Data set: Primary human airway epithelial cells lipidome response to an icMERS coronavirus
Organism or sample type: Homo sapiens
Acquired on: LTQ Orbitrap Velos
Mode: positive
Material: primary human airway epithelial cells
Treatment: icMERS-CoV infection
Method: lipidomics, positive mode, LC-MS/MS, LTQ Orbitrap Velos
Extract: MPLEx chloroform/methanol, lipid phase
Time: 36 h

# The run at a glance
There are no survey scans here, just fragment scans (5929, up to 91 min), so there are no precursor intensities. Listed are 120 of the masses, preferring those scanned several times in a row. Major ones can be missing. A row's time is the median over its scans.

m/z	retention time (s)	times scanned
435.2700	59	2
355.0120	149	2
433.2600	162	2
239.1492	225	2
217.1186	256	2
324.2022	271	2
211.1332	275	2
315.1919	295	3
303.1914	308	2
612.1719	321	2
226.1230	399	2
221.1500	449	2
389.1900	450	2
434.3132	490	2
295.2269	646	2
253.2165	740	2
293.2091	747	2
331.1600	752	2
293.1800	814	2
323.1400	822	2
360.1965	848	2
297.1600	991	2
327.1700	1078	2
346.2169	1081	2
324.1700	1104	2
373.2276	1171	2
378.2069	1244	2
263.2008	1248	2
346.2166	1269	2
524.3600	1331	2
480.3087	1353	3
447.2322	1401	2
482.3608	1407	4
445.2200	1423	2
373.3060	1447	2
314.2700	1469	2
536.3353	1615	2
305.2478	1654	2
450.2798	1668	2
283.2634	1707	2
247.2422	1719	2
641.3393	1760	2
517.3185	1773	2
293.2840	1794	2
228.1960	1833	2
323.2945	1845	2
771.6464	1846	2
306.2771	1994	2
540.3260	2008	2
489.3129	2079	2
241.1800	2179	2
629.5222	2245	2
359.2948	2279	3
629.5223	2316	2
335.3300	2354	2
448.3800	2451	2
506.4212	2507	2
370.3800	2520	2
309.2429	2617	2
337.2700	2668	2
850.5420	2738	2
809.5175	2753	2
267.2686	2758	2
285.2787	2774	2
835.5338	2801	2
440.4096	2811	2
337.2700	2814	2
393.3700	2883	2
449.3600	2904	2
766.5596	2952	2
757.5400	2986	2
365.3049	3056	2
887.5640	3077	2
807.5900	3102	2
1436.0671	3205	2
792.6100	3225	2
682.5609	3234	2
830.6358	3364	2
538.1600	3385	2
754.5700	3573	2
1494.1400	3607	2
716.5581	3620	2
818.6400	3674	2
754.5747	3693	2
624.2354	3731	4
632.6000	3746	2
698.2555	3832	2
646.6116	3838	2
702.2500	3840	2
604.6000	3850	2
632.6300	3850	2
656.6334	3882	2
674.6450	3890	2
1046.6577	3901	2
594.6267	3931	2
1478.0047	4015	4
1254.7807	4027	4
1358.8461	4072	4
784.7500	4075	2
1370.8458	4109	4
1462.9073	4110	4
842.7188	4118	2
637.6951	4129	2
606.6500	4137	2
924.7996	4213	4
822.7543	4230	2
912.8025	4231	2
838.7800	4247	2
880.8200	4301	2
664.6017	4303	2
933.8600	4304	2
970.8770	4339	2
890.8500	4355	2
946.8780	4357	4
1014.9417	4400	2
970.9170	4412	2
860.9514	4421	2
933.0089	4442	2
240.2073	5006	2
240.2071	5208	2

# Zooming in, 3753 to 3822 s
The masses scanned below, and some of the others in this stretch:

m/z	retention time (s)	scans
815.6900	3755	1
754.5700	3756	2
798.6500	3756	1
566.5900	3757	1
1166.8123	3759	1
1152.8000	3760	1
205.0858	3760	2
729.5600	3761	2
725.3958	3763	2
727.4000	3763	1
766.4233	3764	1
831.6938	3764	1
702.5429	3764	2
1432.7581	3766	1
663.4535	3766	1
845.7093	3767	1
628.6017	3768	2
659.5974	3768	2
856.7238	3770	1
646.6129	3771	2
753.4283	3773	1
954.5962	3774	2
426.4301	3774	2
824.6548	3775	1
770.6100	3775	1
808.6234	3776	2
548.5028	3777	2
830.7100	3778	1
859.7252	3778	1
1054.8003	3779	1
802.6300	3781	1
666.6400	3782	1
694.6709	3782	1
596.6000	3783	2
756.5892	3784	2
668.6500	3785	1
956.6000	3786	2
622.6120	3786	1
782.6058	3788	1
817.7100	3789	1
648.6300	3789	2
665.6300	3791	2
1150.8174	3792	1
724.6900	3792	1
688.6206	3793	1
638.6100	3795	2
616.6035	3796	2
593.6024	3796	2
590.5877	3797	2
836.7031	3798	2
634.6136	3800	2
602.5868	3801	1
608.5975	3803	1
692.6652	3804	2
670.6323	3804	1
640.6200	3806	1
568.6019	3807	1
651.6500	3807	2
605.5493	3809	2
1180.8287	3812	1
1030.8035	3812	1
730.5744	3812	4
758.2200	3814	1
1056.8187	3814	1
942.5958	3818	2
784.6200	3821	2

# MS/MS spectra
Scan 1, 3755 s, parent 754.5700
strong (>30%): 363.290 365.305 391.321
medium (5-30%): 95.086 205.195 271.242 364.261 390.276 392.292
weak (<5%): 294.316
Tentative composition C41H82NNaO7P+. Another ion of the same compound would help confirm this.
Peaks:
  391.321: C25H43O3+
  363.290: C23H39O3+
  294.316: C20H40N+
  271.242: C20H31+
  205.195: C15H25+
  95.086: C7H11+

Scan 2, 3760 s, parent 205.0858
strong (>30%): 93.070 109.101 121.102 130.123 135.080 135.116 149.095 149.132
Tentative composition C12H13O3+.

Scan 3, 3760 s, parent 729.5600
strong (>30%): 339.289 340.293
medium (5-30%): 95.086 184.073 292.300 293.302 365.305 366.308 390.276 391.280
Small ions: 95.086 C7H11+. No formula scored well. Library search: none.

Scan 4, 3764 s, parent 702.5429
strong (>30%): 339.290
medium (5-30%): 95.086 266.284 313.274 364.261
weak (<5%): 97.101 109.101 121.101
C39H77NO7P+; most likely C39H76NO7P as [M+H]+. No structure assigned. Class: Glycerophospholipids.
Peaks:
  364.261: C18H39NO4P+
  339.290: C21H39O3+
  313.274: C19H37O3+
  266.284: C18H36N+
  95.086: C7H11+

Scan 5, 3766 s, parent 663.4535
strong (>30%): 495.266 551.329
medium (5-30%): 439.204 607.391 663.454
Tris(2,4-di-tert-butylphenyl)phosphate, C42H63O4P, [M+H]+, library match (level 2). SMILES CC(C)(C)c1ccc(OP(=O)(Oc2ccc(C(C)(C)C)cc2C(C)(C)C)Oc2ccc(C(C)(C)C)cc2C(C)(C)C)c(C(C)(C)C)c1 Stereochemistry is not determined.
Peaks:
  663.454: C42H64O4P+ (precursor)
  607.391: C38H56O4P+ (loss of C4H8)
  551.329: C34H48O4P+ (loss of C8H16)
  495.266: C30H40O4P+ (loss of C12H24)
  439.204: C26H32O4P+

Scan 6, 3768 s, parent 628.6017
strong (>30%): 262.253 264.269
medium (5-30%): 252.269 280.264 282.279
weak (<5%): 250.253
Ion formula C42H78NO2+; adduct and structure open. Class: Sphingolipids.
Peaks:
  282.279: C18H36NO+
  280.264: C18H34NO+
  264.269: C18H34N+
  262.253: C18H32N+
  252.269: C17H34N+
  250.253: C17H32N+

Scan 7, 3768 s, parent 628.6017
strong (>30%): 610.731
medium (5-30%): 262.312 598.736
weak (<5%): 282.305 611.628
Ion formula C42H78NO2+; adduct and structure open. This scan alone may not settle the call. Some main peaks are unassigned, so the spectrum may be mixed.

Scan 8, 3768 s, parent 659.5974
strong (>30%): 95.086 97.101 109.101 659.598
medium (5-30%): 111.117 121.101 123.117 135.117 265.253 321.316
Tentative composition C43H79O4+.
Peaks:
  659.598: C43H79O4+ (precursor)
  321.316: C22H41O+
  265.253: C18H33O+
  135.117: C10H15+
  123.117: C9H15+
  121.101: C9H13+
  111.117: C8H15+
  109.101: C8H13+
  97.101: C7H13+
  95.086: C7H11+

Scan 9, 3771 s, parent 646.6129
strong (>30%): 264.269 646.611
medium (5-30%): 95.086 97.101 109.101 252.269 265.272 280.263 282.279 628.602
The fragments point to ceramide: Cer 18:1;O2/24:2, C42H79NO3, [M+H]+.
Peaks:
  646.611: C42H80NO3+ (precursor)
  628.602: C42H78NO2+ (loss of H2O)
  282.279: C18H36NO+
  280.263: C18H34NO+
  264.269: C18H34N+
  252.269: C17H34N+
  109.101: C8H13+
  97.101: C7H13+
  95.086: C7H11+

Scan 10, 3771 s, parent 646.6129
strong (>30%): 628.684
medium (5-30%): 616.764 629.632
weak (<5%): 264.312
Reads as inorganic or metal-containing ion.

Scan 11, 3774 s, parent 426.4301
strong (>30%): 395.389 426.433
Ion formula C27H56NO2+; adduct and structure open.
Peaks:
  426.433: C27H56NO2+ (precursor)
  395.389: C26H51O2+ (loss of CH5N)

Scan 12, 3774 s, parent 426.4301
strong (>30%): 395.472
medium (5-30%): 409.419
Ion formula C27H56NO2+; adduct and structure open. This scan alone may not settle the call. Some main peaks are unassigned, so the spectrum may be mixed.

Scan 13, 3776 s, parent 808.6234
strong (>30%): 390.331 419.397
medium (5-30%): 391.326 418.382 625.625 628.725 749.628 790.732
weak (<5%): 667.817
Tentative composition C47H87NO7P+.

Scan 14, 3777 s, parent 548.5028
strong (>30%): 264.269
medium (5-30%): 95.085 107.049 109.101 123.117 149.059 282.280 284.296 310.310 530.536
[M+H]+ of Cer 18:1;O2/17:2, C35H65NO3 (rule-based lipid annotation). Double-bond positions are not determined.
Peaks:
  310.310: C20H40NO+
  284.296: C18H38NO+
  282.280: C18H36NO+
  264.269: C18H34N+
  149.059: C9H9O2+
  123.117: C9H15+
  109.101: C8H13+
  107.049: C7H7O+
  95.085: C7H11+

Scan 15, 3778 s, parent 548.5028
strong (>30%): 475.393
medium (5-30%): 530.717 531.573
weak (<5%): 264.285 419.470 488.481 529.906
Tentative composition C35H66NO3+. This scan alone may not settle the call. Some main peaks are unassigned, so the spectrum may be mixed.

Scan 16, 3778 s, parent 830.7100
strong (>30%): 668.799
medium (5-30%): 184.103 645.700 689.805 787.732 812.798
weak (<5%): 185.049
Tentative composition C47H97N3O6P+. Some main peaks are unassigned, so the spectrum may be mixed.

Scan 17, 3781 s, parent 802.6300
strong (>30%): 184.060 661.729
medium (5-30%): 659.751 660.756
Tentative composition C45H89NO8P+. Some main peaks are unassigned, so the spectrum may be mixed.

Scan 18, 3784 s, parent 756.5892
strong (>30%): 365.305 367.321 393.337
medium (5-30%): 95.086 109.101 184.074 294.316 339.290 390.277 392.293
Ion formula C43H83NO7P+; adduct and structure open.
Peaks:
  393.337: C25H45O3+
  390.277: C20H41NO4P+
  367.321: C23H43O3+
  365.305: C23H41O3+
  339.290: C21H39O3+
  294.316: C20H40N+
  184.074: C5H15NO4P+
  109.101: C8H13+
  95.086: C7H11+

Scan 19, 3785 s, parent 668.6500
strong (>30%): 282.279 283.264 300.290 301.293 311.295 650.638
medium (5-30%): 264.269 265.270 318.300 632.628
Ion formula C42H86NO4+; adduct and structure open.
Peaks:
  318.300: C18H40NO3+
  311.295: C20H39O2+
  300.290: C18H38NO2+
  283.264: C18H35O2+
  282.279: C18H36NO+
  264.269: C18H34N+

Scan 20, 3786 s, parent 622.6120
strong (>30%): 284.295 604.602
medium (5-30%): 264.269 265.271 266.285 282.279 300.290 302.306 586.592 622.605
C40H80NO3+; most likely C40H79NO3 as [M+H]+. No structure assigned. Class: Sphingolipids.
Peaks:
  604.602: C40H78NO2+ (loss of H2O)
  586.592: C40H76NO+ (loss of 2 H2O)
  302.306: C18H40NO2+
  300.290: C18H38NO2+
  284.295: C18H38NO+
  282.279: C18H36NO+
  266.285: C18H36N+
  264.269: C18H34N+

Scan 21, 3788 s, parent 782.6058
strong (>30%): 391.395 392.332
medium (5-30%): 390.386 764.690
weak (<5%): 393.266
Tentative composition C45H85NO7P+.
Peaks:
  392.332: C28H42N+
  391.395: C27H51O+

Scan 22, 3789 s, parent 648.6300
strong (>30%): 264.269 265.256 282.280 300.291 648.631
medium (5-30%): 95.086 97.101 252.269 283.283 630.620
[M+H]+ of Cer 18:1;O2/24:1, C42H81NO3 (rule-based lipid annotation).
Peaks:
  648.631: C42H82NO3+ (precursor)
  630.620: C42H80NO2+ (loss of H2O)
  300.291: C18H38NO2+
  282.280: C18H36NO+
  264.269: C18H34N+
  252.269: C17H34N+
  97.101: C7H13+
  95.086: C7H11+

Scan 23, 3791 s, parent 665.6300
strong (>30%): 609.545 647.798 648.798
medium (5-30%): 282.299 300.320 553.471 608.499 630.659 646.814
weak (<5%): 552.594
Reads as inorganic or metal-containing ion.

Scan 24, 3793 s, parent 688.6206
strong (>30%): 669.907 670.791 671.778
Tentative composition C42H83NNaO4+. Another ion of the same compound would help confirm this.

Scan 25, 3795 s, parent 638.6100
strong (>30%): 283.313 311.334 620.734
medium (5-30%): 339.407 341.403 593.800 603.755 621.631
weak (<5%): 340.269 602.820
Tentative composition C40H80NO4+. This scan alone may not settle the call. Some main peaks are unassigned, so the spectrum may be mixed.

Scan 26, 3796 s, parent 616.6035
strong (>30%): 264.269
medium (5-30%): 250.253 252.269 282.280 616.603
ceramide; Cer 18:1;O2/23:1; C41H79NO3; [M+H-H2O]+.
Peaks:
  616.603: C41H78NO2+ (precursor)
  282.280: C18H36NO+
  264.269: C18H34N+
  252.269: C17H34N+
  250.253: C17H32N+

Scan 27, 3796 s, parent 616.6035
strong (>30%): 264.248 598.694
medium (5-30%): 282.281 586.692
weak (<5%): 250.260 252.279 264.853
Ion formula C41H78NO2+; adduct and structure open. This scan alone may not settle the call. Some main peaks are unassigned, so the spectrum may be mixed.

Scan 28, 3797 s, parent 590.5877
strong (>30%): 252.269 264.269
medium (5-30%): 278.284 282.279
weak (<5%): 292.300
ceramide; Cer 18:1;O2/21:0; C39H77NO3; [M+H-H2O]+.
Peaks:
  282.279: C18H36NO+
  278.284: C19H36N+
  264.269: C18H34N+
  252.269: C17H34N+

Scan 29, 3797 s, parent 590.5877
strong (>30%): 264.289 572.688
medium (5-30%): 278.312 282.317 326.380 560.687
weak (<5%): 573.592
Ion formula C39H76NO2+; adduct and structure open. This scan alone may not settle the call. Some main peaks are unassigned, so the spectrum may be mixed.

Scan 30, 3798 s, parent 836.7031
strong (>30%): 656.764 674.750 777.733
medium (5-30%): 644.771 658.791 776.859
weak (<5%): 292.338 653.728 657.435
Ion formula C50H94NO8+; adduct and structure open. This scan alone may not settle the call. Some main peaks are unassigned, so the spectrum may be mixed.

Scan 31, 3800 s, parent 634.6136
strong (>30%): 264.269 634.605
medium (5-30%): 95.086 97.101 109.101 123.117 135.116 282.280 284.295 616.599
Elutes with scan 26, and together they fit one molecule, C41H79NO3, as [M+H-H2O]+ there and [M+H]+ here. Cer 18:1;O2/23:1, C41H79NO3, [M+H]+; ceramide by its class-specific fragments.
Peaks:
  284.295: C18H38NO+
  282.280: C18H36NO+
  264.269: C18H34N+
  135.116: C10H15+
  123.117: C9H15+
  109.101: C8H13+
  97.101: C7H13+
  95.086: C7H11+

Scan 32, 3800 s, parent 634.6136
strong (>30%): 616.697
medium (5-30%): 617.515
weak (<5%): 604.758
Appears at about the same time as scan 26, and the two masses fit one molecule, C41H79NO3, as [M+H-H2O]+ there and [M+H]+ here. The ion is then C41H80NO3+.

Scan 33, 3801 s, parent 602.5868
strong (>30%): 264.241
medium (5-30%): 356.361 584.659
Tentative composition C40H76NO2+. This scan alone may not settle the call. Some main peaks are unassigned, so the spectrum may be mixed.

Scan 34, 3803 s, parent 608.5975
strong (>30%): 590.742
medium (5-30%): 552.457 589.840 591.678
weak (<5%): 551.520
Ion formula C39H78NO3+; adduct and structure open. This scan alone may not settle the call.

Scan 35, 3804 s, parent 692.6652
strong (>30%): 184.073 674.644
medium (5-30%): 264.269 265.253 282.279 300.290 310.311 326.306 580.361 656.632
Reads as inorganic or metal-containing ion. This scan alone may not settle the call.

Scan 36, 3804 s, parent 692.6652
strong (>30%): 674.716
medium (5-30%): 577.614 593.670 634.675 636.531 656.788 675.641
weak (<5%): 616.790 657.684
Reads as inorganic or metal-containing ion.

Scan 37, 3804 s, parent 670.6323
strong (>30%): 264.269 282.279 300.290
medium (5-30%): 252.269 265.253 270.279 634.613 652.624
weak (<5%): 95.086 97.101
Ion formula C41H84NO5+; adduct and structure open.
Peaks:
  652.624: C41H82NO4+ (loss of H2O)
  634.613: C41H80NO3+ (loss of 2 H2O)
  300.290: C18H38NO2+
  282.279: C18H36NO+
  270.279: C17H36NO+
  265.253: C18H33O+
  264.269: C18H34N+
  252.269: C17H34N+
  97.101: C7H13+
  95.086: C7H11+

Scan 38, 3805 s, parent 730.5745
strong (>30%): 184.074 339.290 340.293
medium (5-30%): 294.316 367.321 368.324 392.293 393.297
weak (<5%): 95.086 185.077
Ion formula C41H81NO7P+; adduct and structure open.
Peaks:
  367.321: C23H43O3+
  339.290: C21H39O3+
  294.316: C20H40N+
  184.074: C5H15NO4P+
  95.086: C7H11+

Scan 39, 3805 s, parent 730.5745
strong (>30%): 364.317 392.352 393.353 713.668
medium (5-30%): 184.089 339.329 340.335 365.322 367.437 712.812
Ion formula C41H81NO7P+; adduct and structure open. This scan alone may not settle the call.
Peaks:
  393.353: C29H45+
  392.352: C25H46NO2+
  365.322: C27H41+

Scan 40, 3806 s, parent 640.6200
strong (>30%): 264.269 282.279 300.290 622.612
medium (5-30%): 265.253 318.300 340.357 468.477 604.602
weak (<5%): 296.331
C40H82NO4+; most likely C40H81NO4 as [M+H]+. No structure assigned. Class: Sphingolipids.
Peaks:
  622.612: C40H80NO3+ (loss of H2O)
  604.602: C40H78NO2+ (loss of 2 H2O)
  468.477: C30H62NO2+ (loss of C10H20O2)
  340.357: C22H46NO+
  318.300: C18H40NO3+
  300.290: C18H38NO2+
  296.331: C20H42N+
  282.279: C18H36NO+
  265.253: C18H33O+
  264.269: C18H34N+

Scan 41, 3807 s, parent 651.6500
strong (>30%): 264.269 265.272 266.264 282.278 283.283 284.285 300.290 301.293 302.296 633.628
No formula scored well. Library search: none.

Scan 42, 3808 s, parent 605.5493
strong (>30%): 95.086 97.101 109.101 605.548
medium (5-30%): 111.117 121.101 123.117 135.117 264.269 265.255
C39H73O4+; most likely C39H74O5 as [M+H-H2O]+. No structure assigned.
Peaks:
  605.548: C39H73O4+ (precursor)
  135.117: C10H15+
  123.117: C9H15+
  121.101: C9H13+
  111.117: C8H15+
  109.101: C8H13+
  97.101: C7H13+
  95.086: C7H11+

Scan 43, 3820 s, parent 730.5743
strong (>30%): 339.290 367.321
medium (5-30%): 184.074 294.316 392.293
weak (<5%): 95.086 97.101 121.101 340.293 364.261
Ion formula C41H81NO7P+; adduct and structure open.
Peaks:
  367.321: C23H43O3+
  364.261: C18H39NO4P+
  339.290: C21H39O3+
  294.316: C20H40N+
  184.074: C5H15NO4P+
  95.086: C7H11+

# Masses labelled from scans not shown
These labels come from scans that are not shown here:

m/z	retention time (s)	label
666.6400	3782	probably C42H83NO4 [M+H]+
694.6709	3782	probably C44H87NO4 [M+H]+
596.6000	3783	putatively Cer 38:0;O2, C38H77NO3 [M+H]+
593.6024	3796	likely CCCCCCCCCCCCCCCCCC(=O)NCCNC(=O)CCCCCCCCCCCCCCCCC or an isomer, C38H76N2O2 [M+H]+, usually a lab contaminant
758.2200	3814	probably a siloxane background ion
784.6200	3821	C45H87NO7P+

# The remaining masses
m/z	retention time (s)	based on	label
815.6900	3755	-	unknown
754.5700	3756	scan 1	tentatively C41H82NNaO7P+
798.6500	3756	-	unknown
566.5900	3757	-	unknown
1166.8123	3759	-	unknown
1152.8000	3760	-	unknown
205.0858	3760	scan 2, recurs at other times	tentatively C12H13O3+ (perhaps background, or a peak's tail)
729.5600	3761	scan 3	unknown
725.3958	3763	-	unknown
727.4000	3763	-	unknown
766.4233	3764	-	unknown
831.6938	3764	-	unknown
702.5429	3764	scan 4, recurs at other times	probably C39H76NO7P [M+H]+ (perhaps background, or a peak's tail)
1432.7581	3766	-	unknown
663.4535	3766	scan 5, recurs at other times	putatively Tris(2,4-di-tert-butylphenyl)phosphate, C42H63O4P [M+H]+, usually a lab contaminant (perhaps background, or a peak's tail)
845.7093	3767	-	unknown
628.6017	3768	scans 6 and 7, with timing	probably [M+H-H2O]+ of the molecule that gives 646.6129 (Cer 18:1;O2/24:2)
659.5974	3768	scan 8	tentatively C43H79O4+
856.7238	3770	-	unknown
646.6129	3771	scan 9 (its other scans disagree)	Cer 18:1;O2/24:2, C42H79NO3 [M+H]+
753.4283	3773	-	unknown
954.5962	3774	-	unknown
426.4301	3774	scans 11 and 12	C27H56NO2+
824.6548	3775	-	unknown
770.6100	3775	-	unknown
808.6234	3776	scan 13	tentatively C47H87NO7P+
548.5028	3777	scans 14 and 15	Cer 18:1;O2/17:2, C35H65NO3 [M+H]+
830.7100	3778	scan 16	tentatively C47H97N3O6P+ (the spectrum may be mixed)
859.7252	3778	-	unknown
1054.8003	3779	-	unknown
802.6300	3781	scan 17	tentatively C45H89NO8P+ (the spectrum may be mixed)
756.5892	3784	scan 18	C43H83NO7P+
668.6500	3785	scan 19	C42H86NO4+
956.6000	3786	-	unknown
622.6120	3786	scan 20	probably C40H79NO3 [M+H]+
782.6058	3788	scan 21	tentatively C45H85NO7P+
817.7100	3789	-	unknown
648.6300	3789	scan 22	Cer 18:1;O2/24:1, C42H81NO3 [M+H]+
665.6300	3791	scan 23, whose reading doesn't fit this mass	unknown
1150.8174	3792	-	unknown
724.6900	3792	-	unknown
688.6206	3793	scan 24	tentatively C42H83NNaO4+
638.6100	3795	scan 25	tentatively C40H80NO4+ (the spectrum may be mixed)
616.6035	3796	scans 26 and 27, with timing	probably [M+H-H2O]+ of the molecule that gives 634.6136 (Cer 18:1;O2/23:1)
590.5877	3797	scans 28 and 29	Cer 18:1;O2/21:0, C39H77NO3 [M+H-H2O]+
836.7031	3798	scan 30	probably C50H94NO8+ (the spectrum may be mixed)
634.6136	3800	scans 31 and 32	Cer 18:1;O2/23:1, C41H79NO3 [M+H]+
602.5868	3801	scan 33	tentatively C40H76NO2+ (the spectrum may be mixed)
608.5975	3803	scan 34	probably C39H78NO3+
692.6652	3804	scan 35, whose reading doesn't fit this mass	unknown
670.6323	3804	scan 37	C41H84NO5+
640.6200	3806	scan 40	probably C40H81NO4 [M+H]+
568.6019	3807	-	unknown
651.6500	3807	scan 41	unknown
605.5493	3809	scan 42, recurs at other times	probably C39H74O5 [M+H-H2O]+ (perhaps background, or a peak's tail)
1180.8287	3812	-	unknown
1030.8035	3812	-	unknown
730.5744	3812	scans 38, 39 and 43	C41H81NO7P+
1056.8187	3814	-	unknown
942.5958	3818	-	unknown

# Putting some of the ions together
- At 3771 s, 2 masses probably come from one molecule, Cer 18:1;O2/24:2 (C42H79NO3): 646.6129 [M+H]+ and 628.6017 [M+H-H2O]+.
- At 3800 s, 2 masses probably come from one molecule, Cer 18:1;O2/23:1 (C41H79NO3): 634.6136 [M+H]+ and 616.6035 [M+H-H2O]+.